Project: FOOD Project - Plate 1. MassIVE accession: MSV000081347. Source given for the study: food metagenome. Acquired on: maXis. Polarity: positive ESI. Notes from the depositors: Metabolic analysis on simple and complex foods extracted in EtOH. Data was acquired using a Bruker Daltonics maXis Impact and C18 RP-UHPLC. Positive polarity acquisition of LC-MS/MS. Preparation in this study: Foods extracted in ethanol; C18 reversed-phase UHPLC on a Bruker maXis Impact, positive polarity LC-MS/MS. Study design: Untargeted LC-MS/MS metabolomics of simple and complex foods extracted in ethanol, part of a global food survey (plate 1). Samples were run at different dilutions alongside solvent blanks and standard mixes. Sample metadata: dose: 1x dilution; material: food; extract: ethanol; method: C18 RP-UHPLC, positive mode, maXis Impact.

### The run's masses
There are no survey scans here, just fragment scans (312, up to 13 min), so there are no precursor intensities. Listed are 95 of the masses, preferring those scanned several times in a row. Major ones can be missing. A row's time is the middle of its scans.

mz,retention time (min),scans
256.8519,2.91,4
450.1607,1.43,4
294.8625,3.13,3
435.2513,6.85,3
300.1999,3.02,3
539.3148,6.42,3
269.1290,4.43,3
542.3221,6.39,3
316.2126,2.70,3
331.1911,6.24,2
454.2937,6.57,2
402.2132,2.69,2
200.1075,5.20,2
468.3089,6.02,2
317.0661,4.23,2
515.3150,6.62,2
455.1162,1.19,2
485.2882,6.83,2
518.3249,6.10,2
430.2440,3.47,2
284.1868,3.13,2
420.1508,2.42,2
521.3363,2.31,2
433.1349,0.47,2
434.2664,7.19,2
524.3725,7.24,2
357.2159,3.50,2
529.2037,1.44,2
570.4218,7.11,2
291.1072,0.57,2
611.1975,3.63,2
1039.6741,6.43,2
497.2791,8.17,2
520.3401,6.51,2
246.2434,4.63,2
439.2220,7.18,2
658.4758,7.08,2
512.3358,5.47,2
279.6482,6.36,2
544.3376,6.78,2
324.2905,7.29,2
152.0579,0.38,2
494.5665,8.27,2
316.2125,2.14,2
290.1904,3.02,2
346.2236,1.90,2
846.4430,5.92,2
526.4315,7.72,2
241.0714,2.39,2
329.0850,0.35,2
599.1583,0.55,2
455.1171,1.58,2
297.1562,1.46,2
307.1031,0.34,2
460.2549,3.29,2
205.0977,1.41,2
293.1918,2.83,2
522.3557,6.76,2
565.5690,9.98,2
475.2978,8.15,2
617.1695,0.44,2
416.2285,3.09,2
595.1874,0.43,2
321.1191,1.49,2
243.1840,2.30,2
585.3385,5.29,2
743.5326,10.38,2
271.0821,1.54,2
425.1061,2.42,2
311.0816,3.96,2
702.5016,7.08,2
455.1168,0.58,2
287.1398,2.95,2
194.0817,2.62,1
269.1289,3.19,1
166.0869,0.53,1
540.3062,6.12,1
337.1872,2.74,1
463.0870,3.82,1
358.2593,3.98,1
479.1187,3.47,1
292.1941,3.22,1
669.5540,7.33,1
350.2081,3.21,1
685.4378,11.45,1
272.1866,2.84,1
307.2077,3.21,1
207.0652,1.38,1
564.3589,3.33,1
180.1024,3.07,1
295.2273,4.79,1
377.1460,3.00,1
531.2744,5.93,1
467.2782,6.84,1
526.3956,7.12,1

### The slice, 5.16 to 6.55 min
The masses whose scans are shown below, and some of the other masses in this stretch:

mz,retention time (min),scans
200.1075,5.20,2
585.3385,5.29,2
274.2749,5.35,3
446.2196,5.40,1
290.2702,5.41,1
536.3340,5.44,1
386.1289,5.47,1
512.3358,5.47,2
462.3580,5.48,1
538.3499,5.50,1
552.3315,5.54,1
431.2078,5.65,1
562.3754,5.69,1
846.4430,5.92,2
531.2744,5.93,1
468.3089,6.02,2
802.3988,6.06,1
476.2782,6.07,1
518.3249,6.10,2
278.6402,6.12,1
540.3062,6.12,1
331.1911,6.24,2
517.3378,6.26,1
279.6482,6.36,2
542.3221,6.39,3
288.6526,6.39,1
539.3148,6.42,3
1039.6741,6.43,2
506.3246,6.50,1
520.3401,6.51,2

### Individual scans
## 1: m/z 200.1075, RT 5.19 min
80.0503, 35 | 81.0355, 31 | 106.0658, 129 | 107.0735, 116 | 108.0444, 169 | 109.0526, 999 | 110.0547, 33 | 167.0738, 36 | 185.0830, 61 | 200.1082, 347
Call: Tentatively 3-(4-methylanilino)phenol, Cc1ccc(Nc2cccc(O)c2)cc1 or a related isomer (C13H13NO, [M+H]+). Estimated probability 0.51.
Assigned peaks:
  m/z 200.1082 C13H14NO+ precursor
  m/z 109.0526 C6H7NO+•
  m/z 108.0444 C6H6NO+
  m/z 107.0735 C7H9N+•
  m/z 106.0658 C7H8N+

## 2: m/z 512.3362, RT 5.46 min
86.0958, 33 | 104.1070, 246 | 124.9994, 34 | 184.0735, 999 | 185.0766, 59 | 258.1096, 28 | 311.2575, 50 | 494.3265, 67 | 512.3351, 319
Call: Tentatively the lipid LPC 16:0;O (C24H50NO8P, [M+H]+). Estimated probability 0.99.
Assigned peaks:
  m/z 512.3351 C24H51NO8P+ precursor
  m/z 494.3265 C24H49NO7P+
  m/z 311.2575 C19H35O3+
  m/z 184.0735 C5H15NO4P+
  m/z 104.1070 C5H14NO+

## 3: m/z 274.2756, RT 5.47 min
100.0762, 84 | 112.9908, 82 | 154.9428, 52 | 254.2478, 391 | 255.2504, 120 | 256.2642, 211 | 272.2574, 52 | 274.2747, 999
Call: Ion formula C16H36NO2+; adduct and structure open.

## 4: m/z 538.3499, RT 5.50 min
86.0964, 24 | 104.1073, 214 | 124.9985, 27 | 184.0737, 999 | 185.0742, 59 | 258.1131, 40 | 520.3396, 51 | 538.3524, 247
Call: Probably LPC 18:1;O, C26H52NO8P, as [M+H]+. Estimated probability 0.90.
Assigned peaks:
  m/z 538.3524 C26H53NO8P+ precursor
  m/z 520.3396 C26H51NO7P+
  m/z 258.1131 C15H16NO3+
  m/z 184.0737 C5H15NO4P+
  m/z 104.1073 C5H14NO+

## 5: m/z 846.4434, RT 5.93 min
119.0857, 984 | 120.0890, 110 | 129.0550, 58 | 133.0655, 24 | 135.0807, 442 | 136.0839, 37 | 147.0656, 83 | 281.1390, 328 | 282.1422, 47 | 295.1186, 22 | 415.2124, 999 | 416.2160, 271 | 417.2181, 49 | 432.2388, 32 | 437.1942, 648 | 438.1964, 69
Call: By mass alone: 147.0656 C6H11O4+, 135.0807 C9H11O+, 129.0550 C6H9O3+, 119.0857 C9H11+. Formula: undetermined. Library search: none.

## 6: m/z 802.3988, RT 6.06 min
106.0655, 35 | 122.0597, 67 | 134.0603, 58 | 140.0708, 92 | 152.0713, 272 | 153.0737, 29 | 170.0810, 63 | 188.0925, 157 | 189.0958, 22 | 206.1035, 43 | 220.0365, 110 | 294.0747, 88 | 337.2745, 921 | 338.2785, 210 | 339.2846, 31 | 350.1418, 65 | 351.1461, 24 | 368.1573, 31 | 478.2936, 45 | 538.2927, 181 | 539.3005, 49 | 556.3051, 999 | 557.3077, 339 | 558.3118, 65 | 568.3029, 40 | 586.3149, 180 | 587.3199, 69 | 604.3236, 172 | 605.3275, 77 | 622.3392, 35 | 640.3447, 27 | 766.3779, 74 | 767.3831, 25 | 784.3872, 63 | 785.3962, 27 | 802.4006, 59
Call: By mass alone: 152.0713 C8H10NO2+, 140.0708 C7H10NO2+. Formula: undetermined. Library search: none.

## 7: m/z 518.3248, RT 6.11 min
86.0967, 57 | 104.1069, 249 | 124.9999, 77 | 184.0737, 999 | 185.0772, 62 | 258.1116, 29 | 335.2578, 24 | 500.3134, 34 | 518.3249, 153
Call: Fragments are those of a lysophosphatidylcholine. Mass fits LPC 18:3, C26H48NO7P, as [M+H]+.
Assigned peaks:
  m/z 518.3249 C26H49NO7P+ precursor
  m/z 184.0737 C5H15NO4P+
  m/z 124.9999 C2H6O4P+
  m/z 104.1069 C5H14NO+
  m/z 86.0967 C5H12N+

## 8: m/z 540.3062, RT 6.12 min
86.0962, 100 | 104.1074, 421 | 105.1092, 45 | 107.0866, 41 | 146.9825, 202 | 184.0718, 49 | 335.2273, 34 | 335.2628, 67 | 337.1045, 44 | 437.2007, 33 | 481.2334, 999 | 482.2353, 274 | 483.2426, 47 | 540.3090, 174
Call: Appears at about the same time as scan 7, and together they fit one molecule, C26H48NO7P, as [M+H]+ there and [M+Na]+ here. That would make the ion C26H48NNaO7P+.
Assigned peaks:
  m/z 540.3090 C26H48NNaO7P+ precursor
  m/z 481.2334 C23H39NaO7P+
  m/z 146.9825 C2H5NaO4P+
  m/z 107.0866 C8H11+
  m/z 104.1074 C5H14NO+
  m/z 86.0962 C5H12N+

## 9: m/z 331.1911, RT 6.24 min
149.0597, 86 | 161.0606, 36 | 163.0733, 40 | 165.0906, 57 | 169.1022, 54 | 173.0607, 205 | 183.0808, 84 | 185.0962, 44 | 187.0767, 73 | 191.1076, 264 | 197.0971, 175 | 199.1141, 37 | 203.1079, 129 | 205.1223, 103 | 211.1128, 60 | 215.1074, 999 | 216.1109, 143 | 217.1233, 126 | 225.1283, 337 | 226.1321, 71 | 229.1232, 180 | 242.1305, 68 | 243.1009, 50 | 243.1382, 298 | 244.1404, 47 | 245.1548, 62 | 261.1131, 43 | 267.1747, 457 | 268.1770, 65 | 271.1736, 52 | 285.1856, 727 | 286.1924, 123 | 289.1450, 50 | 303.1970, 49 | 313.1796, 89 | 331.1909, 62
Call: [M+H]+, C20H26O4, CC(C)c1cc2c(c(O)c1O)C13CCCC(C)(C)C1CC2OC3=O, carnosol [level 2].
Assigned peaks:
  m/z 331.1909 C20H27O4+ precursor
  m/z 313.1796 C20H25O3+
  m/z 303.1970 C19H27O3+
  m/z 289.1450 C17H21O4+
  m/z 285.1856 C19H25O2+
  m/z 267.1747 C19H23O+
  m/z 261.1131 C15H17O4+
  m/z 245.1548 C16H21O2+
  m/z 243.1382 C16H19O2+
  m/z 229.1232 C15H17O2+
  m/z 225.1283 C16H17O+
  m/z 217.1233 C14H17O2+
  m/z 215.1074 C14H15O2+
  m/z 211.1128 C15H15O+
  m/z 205.1223 C13H17O2+
  m/z 203.1079 C13H15O2+
  m/z 197.0971 C14H13O+
  m/z 191.1076 C12H15O2+
  m/z 183.0808 C13H11O+
  m/z 173.0607 C11H9O2+
  m/z 169.1022 C13H13+
  m/z 165.0906 C10H13O2+
  m/z 149.0597 C9H9O2+

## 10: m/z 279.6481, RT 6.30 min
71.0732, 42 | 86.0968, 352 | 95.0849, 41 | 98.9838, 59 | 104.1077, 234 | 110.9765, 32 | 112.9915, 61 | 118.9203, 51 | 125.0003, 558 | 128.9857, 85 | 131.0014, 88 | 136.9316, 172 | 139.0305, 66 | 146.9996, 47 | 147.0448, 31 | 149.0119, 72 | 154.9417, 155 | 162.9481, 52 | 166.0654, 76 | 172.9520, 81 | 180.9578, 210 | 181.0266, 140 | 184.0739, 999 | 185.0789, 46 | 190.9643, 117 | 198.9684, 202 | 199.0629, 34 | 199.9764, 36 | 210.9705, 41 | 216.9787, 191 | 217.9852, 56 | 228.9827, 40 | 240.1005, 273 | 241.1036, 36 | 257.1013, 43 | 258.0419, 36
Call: Formula: undetermined. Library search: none.

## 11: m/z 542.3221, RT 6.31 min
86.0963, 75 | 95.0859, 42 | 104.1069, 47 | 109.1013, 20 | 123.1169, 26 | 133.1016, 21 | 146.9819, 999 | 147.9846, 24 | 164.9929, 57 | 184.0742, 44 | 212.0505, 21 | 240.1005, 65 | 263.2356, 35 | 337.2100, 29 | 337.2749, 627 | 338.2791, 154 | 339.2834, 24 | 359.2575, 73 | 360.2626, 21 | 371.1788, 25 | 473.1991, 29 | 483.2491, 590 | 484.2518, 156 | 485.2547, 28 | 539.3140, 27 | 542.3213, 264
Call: Likely formula C26H50NO7P ([M+Na]+, ion C26H50NNaO7P+). Estimated probability 1.00. Likely class: Glycerophospholipids.
Assigned peaks:
  m/z 542.3213 C26H50NNaO7P+ precursor
  m/z 483.2491 C23H41NaO7P+
  m/z 337.2749 C21H37O3+
  m/z 164.9929 C2H7NaO5P+
  m/z 146.9819 C2H5NaO4P+
  m/z 104.1069 C5H14NO+
  m/z 95.0859 C7H11+
  m/z 86.0963 C5H12N+

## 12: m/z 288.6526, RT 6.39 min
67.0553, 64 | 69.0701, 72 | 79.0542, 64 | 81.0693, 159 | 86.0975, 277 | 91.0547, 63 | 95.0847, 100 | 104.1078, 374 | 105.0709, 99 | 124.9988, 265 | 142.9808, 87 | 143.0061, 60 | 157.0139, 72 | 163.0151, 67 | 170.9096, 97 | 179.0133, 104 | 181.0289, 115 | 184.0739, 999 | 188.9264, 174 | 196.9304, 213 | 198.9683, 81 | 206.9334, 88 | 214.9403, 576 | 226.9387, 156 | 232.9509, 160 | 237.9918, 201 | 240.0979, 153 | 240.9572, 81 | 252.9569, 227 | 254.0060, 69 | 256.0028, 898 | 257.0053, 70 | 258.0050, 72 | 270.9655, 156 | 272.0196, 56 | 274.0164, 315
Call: By mass alone: 79.0542 C6H7+, 69.0701 C5H9+. Formula: undetermined. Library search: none.

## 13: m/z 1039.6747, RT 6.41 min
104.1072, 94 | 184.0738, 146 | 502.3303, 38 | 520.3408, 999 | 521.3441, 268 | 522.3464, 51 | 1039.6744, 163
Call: Elutes with scan 11, and the two masses fit one molecule, C26H50NO7P, as [M+Na]+ there and [2M+H]+ here. So this ion is probably C52H101N2O14P2+.

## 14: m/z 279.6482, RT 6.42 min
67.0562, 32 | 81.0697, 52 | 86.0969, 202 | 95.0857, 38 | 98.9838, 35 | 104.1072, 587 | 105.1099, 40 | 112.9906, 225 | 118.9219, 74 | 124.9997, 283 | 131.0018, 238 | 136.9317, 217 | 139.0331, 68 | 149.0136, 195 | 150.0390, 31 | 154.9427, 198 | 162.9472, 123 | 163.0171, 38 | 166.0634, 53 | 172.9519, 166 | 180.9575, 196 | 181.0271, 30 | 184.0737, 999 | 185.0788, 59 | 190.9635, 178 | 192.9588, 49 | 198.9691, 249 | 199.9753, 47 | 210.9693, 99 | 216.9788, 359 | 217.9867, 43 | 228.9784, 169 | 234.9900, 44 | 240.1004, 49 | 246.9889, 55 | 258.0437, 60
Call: Formula: undetermined. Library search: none.

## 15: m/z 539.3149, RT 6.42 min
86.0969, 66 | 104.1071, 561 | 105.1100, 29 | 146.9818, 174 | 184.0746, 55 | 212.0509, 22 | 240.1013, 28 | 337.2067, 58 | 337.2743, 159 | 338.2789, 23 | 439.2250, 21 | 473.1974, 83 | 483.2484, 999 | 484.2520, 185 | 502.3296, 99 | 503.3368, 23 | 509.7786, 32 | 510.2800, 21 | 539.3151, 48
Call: By mass alone: 104.1071 C5H14NO+, 86.0969 C5H12N+. Formula: undetermined. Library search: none.

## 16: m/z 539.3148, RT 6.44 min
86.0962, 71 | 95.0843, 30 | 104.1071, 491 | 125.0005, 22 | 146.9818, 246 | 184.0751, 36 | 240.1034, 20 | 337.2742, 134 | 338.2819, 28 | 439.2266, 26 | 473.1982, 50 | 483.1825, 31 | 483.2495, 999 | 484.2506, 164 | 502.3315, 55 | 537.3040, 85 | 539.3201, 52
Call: By mass alone: 104.1071 C5H14NO+, 86.0962 C5H12N+. Formula: undetermined. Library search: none.

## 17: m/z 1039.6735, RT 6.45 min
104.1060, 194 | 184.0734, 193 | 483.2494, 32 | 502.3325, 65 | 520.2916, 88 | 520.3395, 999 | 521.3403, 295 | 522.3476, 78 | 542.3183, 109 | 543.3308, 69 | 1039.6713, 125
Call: Comes out with scan 11, and together they fit one molecule, C26H50NO7P, as [M+Na]+ there and [2M+H]+ here. That would make the ion C52H101N2O14P2+.

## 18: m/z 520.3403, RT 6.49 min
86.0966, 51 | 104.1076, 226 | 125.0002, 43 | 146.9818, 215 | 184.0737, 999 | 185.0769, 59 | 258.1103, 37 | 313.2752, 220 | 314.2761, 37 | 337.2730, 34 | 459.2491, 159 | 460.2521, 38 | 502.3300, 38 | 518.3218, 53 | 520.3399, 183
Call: Tentatively the lipid LPC 18:2 (C26H50NO7P, [M+H]+). Estimated probability 0.54.
Assigned peaks:
  m/z 520.3399 C26H51NO7P+ precursor
  m/z 313.2752 C19H37O3+
  m/z 184.0737 C5H15NO4P+
  m/z 125.0002 C2H6O4P+
  m/z 104.1076 C5H14NO+
  m/z 86.0966 C5H12N+

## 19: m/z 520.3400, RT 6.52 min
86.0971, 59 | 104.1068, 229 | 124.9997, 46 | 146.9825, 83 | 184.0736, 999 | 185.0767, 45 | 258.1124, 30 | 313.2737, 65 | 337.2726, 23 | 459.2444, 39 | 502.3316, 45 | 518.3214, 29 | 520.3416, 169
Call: Tentatively the lipid LPC 18:2 (C26H50NO7P, [M+H]+). Estimated probability 0.54.
Assigned peaks:
  m/z 520.3416 C26H51NO7P+ precursor
  m/z 502.3316 C26H49NO6P+
  m/z 313.2737 C19H37O3+
  m/z 184.0736 C5H15NO4P+
  m/z 124.9997 C2H6O4P+
  m/z 104.1068 C5H14NO+
  m/z 86.0971 C5H12N+

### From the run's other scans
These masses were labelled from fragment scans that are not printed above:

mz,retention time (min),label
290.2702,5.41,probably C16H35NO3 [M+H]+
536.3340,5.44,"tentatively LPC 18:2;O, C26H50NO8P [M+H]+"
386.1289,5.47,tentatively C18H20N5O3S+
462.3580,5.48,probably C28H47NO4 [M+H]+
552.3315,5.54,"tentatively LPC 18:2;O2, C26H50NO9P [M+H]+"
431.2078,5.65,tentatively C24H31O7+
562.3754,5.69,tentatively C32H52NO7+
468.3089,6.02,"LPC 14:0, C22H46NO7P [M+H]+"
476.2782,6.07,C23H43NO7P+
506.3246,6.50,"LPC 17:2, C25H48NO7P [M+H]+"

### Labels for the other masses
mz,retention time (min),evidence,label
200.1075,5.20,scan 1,"tentatively 3-(4-methylanilino)phenol or an isomer, C13H13NO [M+H]+"
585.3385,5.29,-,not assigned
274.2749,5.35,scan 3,probably C16H36NO2+
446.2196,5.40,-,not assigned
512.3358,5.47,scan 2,"tentatively LPC 16:0;O, C24H50NO8P [M+H]+"
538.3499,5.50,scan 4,"likely LPC 18:1;O, C26H52NO8P [M+H]+"
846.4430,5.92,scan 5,not assigned
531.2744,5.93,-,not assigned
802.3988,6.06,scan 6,not assigned
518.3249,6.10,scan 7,"LPC 18:3, C26H48NO7P [M+H]+"
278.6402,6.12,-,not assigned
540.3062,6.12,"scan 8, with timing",probably [M+Na]+ of the molecule that gives 518.3249 (LPC 18:3)
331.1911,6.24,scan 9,"putatively carnosol, C20H26O4 [M+H]+"
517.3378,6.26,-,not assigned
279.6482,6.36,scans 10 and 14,not assigned
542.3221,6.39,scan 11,probably C26H50NO7P [M+Na]+
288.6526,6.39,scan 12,not assigned
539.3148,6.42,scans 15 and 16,not assigned
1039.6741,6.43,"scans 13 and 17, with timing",probably [2M+H]+ of the molecule that gives 520.3401 (tentatively LPC 18:2)
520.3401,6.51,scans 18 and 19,"tentatively LPC 18:2, C26H50NO7P [M+H]+"

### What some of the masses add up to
- At 6.10 min, 2 masses probably come from one molecule, LPC 18:3 (C26H48NO7P): 518.3249 [M+H]+ and 540.3062 [M+Na]+.
- At 6.51 min, 2 masses probably come from one molecule, tentatively LPC 18:2 (C26H50NO7P): 520.3401 [M+H]+ and 1039.6741 [2M+H]+.